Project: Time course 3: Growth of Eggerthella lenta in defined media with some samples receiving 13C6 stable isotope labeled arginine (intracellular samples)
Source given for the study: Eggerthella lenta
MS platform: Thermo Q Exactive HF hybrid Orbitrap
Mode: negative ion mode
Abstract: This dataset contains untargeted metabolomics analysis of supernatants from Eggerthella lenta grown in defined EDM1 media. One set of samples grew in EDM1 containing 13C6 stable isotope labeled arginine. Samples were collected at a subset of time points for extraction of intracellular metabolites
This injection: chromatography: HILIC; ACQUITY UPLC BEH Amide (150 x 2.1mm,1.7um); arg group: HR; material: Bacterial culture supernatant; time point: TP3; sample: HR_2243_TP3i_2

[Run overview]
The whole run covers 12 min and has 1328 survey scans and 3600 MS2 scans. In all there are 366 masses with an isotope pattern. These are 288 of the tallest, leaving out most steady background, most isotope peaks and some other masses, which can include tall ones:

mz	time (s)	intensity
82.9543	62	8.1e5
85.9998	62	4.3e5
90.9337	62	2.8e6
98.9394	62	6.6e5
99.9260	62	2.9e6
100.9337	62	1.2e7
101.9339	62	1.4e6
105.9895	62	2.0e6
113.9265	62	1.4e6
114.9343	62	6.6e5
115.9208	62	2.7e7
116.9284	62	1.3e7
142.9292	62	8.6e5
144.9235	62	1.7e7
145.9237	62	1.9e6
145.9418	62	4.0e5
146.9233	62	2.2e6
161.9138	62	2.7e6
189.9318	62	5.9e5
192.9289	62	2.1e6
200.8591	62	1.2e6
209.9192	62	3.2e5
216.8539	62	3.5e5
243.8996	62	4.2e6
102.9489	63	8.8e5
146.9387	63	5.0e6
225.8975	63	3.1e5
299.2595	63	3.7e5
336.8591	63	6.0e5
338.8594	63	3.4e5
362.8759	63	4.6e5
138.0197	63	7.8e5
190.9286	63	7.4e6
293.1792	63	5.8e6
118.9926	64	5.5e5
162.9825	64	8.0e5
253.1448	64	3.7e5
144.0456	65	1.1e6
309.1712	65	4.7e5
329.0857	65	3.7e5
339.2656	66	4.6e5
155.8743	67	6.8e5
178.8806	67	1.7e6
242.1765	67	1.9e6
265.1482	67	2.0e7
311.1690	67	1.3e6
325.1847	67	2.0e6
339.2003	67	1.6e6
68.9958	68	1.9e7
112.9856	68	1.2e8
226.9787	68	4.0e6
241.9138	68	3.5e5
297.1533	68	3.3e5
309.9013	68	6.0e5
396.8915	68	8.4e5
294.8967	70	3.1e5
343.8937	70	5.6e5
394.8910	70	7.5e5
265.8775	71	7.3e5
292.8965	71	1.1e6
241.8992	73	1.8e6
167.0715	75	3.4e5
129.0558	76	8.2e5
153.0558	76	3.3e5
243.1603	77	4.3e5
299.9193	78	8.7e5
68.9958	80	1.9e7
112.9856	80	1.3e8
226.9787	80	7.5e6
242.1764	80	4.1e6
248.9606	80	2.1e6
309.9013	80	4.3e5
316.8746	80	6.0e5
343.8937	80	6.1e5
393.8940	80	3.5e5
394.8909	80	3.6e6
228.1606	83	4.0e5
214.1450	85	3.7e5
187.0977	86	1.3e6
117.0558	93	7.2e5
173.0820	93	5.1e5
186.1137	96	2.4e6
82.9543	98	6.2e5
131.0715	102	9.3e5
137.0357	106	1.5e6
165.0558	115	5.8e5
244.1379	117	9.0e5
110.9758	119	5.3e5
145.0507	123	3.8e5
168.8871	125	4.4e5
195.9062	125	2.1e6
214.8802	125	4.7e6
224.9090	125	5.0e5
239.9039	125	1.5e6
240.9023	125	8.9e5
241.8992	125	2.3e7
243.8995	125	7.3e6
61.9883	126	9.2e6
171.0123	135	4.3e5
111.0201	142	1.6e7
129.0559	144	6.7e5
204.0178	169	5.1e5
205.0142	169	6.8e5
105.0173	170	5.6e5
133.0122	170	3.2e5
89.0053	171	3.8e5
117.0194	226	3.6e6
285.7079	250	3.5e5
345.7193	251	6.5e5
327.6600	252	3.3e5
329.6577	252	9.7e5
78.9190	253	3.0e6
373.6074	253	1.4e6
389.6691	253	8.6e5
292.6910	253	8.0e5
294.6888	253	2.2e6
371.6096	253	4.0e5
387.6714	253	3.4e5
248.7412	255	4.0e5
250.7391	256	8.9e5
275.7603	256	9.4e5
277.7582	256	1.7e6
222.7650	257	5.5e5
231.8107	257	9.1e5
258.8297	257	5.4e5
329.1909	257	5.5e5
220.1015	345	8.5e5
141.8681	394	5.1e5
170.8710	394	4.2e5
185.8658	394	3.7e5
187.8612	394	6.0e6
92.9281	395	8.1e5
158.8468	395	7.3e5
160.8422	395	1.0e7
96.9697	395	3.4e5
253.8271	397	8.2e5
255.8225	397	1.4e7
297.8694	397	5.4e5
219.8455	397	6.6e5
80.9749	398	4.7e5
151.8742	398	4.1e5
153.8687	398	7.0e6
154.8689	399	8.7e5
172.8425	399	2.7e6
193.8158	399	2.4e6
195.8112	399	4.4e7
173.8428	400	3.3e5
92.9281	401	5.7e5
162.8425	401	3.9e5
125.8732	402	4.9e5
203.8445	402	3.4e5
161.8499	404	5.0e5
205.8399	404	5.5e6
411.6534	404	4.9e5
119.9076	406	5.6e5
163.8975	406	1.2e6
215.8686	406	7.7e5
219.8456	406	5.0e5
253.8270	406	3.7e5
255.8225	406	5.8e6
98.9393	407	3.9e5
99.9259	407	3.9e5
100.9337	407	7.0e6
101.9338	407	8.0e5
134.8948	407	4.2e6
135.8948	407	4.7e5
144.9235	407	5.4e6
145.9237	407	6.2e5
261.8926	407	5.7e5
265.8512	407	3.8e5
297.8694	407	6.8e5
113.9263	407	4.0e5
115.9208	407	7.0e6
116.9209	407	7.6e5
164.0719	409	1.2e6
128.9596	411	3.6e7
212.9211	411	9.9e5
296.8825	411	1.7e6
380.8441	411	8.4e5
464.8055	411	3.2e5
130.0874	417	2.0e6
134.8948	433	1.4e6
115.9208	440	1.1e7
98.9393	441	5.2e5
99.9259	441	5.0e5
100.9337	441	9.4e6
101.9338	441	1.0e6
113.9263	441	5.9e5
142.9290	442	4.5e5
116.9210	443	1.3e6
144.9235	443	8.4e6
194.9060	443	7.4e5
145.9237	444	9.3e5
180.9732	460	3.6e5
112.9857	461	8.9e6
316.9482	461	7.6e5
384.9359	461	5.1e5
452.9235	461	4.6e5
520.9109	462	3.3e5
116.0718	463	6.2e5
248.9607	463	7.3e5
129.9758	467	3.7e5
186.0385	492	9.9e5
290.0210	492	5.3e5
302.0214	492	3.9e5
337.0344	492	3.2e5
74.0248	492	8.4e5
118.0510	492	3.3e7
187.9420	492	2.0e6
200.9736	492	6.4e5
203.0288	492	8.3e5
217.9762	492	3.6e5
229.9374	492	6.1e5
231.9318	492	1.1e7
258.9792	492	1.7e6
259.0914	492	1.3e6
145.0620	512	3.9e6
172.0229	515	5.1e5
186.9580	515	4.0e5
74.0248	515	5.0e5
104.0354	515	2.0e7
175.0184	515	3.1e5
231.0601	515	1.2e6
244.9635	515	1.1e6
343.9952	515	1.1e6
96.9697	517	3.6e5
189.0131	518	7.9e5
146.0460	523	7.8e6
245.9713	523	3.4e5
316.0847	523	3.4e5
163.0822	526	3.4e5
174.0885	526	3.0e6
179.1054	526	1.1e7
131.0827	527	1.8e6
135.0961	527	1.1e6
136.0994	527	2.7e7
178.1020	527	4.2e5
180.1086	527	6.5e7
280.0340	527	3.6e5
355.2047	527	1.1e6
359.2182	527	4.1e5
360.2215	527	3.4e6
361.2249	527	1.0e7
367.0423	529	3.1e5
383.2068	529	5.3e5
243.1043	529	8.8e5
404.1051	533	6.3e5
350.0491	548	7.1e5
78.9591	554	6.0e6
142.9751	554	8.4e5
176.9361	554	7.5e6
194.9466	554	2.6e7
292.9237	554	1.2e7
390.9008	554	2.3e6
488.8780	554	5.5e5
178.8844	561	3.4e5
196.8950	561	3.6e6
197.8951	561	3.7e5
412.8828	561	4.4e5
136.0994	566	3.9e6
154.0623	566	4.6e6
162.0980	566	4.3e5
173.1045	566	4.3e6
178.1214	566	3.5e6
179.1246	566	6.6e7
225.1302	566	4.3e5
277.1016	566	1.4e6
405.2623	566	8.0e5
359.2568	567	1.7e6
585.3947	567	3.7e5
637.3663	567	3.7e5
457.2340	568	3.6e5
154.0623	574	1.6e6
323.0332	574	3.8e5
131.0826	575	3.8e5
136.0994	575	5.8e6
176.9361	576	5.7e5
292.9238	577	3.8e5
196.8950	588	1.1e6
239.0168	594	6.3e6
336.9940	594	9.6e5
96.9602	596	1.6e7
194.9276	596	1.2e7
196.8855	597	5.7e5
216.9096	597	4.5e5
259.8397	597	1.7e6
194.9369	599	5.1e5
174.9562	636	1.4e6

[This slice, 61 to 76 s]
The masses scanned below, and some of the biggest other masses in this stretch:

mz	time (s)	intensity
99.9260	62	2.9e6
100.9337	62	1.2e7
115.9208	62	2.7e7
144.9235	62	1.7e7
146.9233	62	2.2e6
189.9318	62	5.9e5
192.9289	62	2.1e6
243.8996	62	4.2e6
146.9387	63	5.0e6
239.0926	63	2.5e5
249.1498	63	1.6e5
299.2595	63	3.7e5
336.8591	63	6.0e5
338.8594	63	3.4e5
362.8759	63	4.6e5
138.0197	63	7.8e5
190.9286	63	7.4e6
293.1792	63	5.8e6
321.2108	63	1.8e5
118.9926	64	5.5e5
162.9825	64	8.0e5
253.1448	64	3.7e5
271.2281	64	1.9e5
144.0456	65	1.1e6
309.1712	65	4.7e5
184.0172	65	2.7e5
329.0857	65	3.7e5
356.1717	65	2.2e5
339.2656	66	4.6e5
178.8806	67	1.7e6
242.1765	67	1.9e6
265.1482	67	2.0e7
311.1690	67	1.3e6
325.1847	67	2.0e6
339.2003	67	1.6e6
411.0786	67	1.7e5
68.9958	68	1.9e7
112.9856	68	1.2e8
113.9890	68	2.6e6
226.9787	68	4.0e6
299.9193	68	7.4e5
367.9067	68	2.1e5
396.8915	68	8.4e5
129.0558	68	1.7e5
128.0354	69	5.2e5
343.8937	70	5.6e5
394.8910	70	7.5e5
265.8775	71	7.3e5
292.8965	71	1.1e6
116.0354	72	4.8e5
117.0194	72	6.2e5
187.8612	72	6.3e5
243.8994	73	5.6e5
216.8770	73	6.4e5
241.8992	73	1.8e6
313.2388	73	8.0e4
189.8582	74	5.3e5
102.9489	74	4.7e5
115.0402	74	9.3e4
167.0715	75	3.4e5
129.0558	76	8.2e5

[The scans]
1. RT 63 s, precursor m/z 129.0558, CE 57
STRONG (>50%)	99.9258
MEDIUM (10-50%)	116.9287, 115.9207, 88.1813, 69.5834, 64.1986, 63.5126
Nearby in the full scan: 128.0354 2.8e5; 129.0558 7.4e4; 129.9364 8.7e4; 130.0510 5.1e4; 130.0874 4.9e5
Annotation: Best ion formula, uncertain: C6H9O3-. Some main peaks are unassigned, so the spectrum may be mixed. The spectrum may be mixed.

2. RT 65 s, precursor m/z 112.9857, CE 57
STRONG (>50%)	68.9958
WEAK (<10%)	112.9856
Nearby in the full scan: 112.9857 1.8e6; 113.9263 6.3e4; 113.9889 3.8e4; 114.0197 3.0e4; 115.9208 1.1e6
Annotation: [M-H]- of C2HF3O2, probably Trifluoroacetic acid, O=C(O)C(F)(F)F. This scan alone may not settle the call. Estimated probability 0.72.
Peaks: m/z 112.9856 C2F3O2- precursor | m/z 68.9958 CF3- (CO2 lost)
Chance of each structure for C2HF3O2 [M-H]-: Trifluoroacetic acid, O=C(O)C(F)(F)F 72% | not listed 28%

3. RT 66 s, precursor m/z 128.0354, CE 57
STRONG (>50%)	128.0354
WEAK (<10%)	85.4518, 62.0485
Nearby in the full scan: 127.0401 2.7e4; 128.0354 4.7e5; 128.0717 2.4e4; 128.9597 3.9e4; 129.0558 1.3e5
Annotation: Composition C5H6NO3-; not identified further. This scan alone may not settle the call.

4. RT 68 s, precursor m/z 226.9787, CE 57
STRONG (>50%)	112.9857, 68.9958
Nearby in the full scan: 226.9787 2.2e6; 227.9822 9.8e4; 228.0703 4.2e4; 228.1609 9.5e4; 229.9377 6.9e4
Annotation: Comes out with scan 2, and together they fit one molecule, C2HF3O2, as [M-H]- there and [2M-H]- here. So this ion is probably C4HF6O4-.
Peaks: m/z 112.9857 C2F3O2- | m/z 68.9958 CF3-

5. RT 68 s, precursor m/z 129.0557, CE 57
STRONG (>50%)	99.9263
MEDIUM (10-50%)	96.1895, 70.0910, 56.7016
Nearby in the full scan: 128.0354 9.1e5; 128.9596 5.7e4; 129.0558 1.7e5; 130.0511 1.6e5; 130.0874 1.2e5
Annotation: Composition C6H9O3-; not identified further. This scan alone may not settle the call. Some main peaks are unassigned, so the spectrum may be mixed.

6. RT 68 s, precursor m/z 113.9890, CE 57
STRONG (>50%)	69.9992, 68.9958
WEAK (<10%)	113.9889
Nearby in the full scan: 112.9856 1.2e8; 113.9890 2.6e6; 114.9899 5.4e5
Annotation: [M-H]- of C2HF3O2, probably Trifluoroacetic acid, O=C(O)C(F)(F)F. What was isolated is the M+1 isotope of that ion. Estimated probability 0.72.

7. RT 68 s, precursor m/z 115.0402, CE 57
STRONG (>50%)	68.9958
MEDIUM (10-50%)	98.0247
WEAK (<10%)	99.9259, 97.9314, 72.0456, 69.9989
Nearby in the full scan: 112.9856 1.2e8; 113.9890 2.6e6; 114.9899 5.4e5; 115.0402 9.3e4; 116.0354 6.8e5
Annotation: Best ion formula, uncertain: C5H7O3-. Some main peaks are unassigned, so the spectrum may be mixed. The spectrum may be mixed.

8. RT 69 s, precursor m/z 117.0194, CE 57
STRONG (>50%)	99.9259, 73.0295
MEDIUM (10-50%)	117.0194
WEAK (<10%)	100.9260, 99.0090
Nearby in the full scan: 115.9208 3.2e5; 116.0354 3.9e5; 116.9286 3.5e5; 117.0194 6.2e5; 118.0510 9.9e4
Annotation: [M-H]- of C4H6O4, probably Succinic acid, O=C(O)CCC(=O)O.

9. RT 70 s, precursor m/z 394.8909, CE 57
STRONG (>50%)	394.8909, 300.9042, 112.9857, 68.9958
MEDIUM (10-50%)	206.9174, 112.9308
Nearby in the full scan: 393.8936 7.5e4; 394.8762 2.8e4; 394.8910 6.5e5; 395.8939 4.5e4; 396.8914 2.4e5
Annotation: Likely inorganic or metal-containing ion. Estimated probability 0.80.

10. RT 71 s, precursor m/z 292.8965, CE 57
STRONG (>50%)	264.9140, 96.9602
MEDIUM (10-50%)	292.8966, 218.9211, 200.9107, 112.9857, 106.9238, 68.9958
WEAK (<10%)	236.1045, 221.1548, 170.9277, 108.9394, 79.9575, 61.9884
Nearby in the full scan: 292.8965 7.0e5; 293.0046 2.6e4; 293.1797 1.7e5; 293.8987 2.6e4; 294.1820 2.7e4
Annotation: Likely inorganic or metal-containing ion. Estimated probability 0.80.

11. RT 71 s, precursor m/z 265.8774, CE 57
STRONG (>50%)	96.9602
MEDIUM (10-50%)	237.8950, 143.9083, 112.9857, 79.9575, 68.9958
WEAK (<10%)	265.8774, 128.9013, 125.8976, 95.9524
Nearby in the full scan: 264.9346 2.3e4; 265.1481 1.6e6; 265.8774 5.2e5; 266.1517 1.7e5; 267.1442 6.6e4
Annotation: Likely inorganic or metal-containing ion. Estimated probability 0.80. The spectrum may be mixed.

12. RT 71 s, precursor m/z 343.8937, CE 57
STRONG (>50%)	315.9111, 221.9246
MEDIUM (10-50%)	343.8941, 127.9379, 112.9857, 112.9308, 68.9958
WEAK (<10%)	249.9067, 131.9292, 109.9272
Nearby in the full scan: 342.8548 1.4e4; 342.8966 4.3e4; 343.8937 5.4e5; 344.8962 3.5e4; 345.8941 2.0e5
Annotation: Likely inorganic or metal-containing ion. Estimated probability 0.80.

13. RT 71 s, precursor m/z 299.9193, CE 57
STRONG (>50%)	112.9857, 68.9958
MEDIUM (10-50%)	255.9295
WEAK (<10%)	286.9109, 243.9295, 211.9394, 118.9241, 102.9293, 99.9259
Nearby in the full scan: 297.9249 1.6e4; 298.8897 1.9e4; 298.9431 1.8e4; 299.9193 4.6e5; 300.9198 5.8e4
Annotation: Likely inorganic or metal-containing ion. Estimated probability 0.80.

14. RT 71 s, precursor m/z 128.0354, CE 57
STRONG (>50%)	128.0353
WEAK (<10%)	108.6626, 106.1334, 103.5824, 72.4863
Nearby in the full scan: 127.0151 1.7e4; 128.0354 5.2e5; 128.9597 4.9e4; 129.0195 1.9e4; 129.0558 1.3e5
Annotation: Composition C5H6NO3-; not identified further. This scan alone may not settle the call.

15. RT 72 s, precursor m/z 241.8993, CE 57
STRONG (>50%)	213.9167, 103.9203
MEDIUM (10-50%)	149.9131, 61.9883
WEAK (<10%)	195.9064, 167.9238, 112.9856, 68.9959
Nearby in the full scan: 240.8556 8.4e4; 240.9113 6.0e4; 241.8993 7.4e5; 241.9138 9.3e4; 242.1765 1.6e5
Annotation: Likely inorganic or metal-containing ion. Estimated probability 0.80.

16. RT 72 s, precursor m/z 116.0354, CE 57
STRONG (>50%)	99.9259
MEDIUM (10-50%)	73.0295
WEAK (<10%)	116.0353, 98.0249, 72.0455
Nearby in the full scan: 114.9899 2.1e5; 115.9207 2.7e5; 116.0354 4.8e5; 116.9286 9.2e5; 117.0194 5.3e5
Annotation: Composition C4H6NO3-; not identified further. Some main peaks are unassigned, so the spectrum may be mixed.

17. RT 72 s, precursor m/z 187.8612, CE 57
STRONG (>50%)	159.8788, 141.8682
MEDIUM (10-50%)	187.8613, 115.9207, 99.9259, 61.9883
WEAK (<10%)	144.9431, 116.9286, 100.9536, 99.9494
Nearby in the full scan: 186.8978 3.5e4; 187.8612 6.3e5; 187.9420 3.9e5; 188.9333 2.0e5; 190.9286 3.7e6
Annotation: Likely inorganic or metal-containing ion. Estimated probability 0.80.

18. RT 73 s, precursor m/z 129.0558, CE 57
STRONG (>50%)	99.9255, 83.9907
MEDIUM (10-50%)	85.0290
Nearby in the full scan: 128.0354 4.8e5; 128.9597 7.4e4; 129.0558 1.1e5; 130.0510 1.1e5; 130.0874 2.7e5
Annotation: Ion C6H9O3-, likely [M-H]- of C6H10O3; structure open. Some main peaks are unassigned, so the spectrum may be mixed. The spectrum may be mixed.

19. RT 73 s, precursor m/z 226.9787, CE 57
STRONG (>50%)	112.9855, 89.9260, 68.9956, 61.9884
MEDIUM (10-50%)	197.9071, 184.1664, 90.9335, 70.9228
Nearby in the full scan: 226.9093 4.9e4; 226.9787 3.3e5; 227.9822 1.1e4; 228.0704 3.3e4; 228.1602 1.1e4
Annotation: Appears at about the same time as scan 2, and together they fit one molecule, C2HF3O2, as [M-H]- there and [2M-H]- here. Going by this scan only: Likely inorganic or metal-containing ion. Estimated probability 0.80.

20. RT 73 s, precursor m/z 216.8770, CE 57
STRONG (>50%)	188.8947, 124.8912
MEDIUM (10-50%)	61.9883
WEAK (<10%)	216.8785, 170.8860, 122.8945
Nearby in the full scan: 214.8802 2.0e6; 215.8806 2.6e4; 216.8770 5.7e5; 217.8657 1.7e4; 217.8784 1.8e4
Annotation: Likely inorganic or metal-containing ion. Estimated probability 0.80.

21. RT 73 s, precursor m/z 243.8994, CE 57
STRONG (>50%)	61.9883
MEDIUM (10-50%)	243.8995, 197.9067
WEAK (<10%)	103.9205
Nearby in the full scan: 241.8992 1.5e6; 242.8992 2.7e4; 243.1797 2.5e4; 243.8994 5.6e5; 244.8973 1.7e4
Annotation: Likely inorganic or metal-containing ion. This scan alone may not settle the call. Estimated probability 0.78.

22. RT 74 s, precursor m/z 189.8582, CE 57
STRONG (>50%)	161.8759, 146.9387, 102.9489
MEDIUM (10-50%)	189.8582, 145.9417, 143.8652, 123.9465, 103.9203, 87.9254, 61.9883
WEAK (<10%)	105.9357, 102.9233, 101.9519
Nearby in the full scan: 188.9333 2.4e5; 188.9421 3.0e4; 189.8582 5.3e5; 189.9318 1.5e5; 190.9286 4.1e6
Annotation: Likely inorganic or metal-containing ion. Estimated probability 0.80.

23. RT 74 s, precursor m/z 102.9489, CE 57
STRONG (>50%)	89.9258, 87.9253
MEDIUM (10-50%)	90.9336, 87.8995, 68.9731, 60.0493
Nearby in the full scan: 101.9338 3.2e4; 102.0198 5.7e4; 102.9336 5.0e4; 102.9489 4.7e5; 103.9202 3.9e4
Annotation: Likely inorganic or metal-containing ion. This scan alone may not settle the call. Estimated probability 0.78.

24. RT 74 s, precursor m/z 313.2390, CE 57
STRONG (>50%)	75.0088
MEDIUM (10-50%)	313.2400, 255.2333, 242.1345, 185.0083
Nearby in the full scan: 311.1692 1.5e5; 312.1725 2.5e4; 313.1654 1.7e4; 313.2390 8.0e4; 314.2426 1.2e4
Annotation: Composition C18H33O4-; not identified further. Estimated probability 0.99.
Peaks: m/z 313.2400 C18H33O4- precursor | m/z 255.2333 C16H31O2- (C2H2O2 lost) | m/z 75.0088 C2H3O3-

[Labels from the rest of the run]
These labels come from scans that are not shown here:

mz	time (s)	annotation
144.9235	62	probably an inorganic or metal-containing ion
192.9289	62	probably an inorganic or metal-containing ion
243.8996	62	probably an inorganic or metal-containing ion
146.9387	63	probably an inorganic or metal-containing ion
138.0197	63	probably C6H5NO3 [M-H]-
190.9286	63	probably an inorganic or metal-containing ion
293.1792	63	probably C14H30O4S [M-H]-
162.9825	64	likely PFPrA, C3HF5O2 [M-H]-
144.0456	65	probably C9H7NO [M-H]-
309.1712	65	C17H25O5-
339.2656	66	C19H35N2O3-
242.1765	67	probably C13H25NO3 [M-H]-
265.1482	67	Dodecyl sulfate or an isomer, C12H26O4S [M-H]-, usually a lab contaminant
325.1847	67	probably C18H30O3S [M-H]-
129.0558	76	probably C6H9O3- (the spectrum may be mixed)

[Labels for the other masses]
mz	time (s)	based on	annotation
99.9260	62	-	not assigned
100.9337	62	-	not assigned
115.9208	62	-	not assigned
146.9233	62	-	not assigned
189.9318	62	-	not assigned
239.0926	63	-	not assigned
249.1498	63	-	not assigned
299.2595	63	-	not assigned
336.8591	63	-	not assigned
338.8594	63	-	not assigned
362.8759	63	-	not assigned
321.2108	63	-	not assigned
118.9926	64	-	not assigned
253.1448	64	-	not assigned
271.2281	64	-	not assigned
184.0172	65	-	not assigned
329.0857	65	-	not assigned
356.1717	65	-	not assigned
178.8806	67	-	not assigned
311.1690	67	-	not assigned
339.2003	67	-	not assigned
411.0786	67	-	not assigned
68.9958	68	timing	probably an in-source fragment of the molecule that gives 112.9856 (likely Trifluoroacetic acid), usually a lab contaminant
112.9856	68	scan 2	likely Trifluoroacetic acid, C2HF3O2 [M-H]-, usually a lab contaminant
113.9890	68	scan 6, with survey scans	probably an isotope peak of 112.9856
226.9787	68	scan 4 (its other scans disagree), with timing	probably [2M-H]- of the molecule that gives 112.9856 (likely Trifluoroacetic acid), usually a lab contaminant
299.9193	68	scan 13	probably an inorganic or metal-containing ion
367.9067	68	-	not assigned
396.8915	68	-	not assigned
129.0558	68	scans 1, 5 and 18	probably C6H10O3 [M-H]- (the spectrum may be mixed)
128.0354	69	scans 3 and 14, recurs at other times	probably C5H6NO3- (perhaps background, or a peak's tail)
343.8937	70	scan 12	probably an inorganic or metal-containing ion
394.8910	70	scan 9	probably an inorganic or metal-containing ion
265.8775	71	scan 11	probably an inorganic or metal-containing ion
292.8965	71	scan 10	probably an inorganic or metal-containing ion
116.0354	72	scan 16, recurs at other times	probably C4H6NO3- (the spectrum may be mixed) (perhaps background, or a peak's tail)
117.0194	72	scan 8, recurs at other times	likely Succinic acid, C4H6O4 [M-H]- (perhaps background, or a peak's tail)
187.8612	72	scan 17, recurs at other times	probably an inorganic or metal-containing ion (perhaps background, or a peak's tail)
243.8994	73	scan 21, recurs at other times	probably an inorganic or metal-containing ion (perhaps background, or a peak's tail)
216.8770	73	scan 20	probably an inorganic or metal-containing ion
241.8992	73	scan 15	probably an inorganic or metal-containing ion
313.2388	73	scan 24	C18H33O4-
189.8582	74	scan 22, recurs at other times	probably an inorganic or metal-containing ion (perhaps background, or a peak's tail)
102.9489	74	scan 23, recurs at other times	probably an inorganic or metal-containing ion (perhaps background, or a peak's tail)
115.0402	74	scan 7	tentatively C5H7O3- (the spectrum may be mixed)
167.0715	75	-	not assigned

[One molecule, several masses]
- At 68 s, 3 masses probably come from one molecule, likely Trifluoroacetic acid (C2HF3O2), usually a lab contaminant: 112.9856 [M-H]-, 226.9787 [2M-H]- and 68.9958 fragment.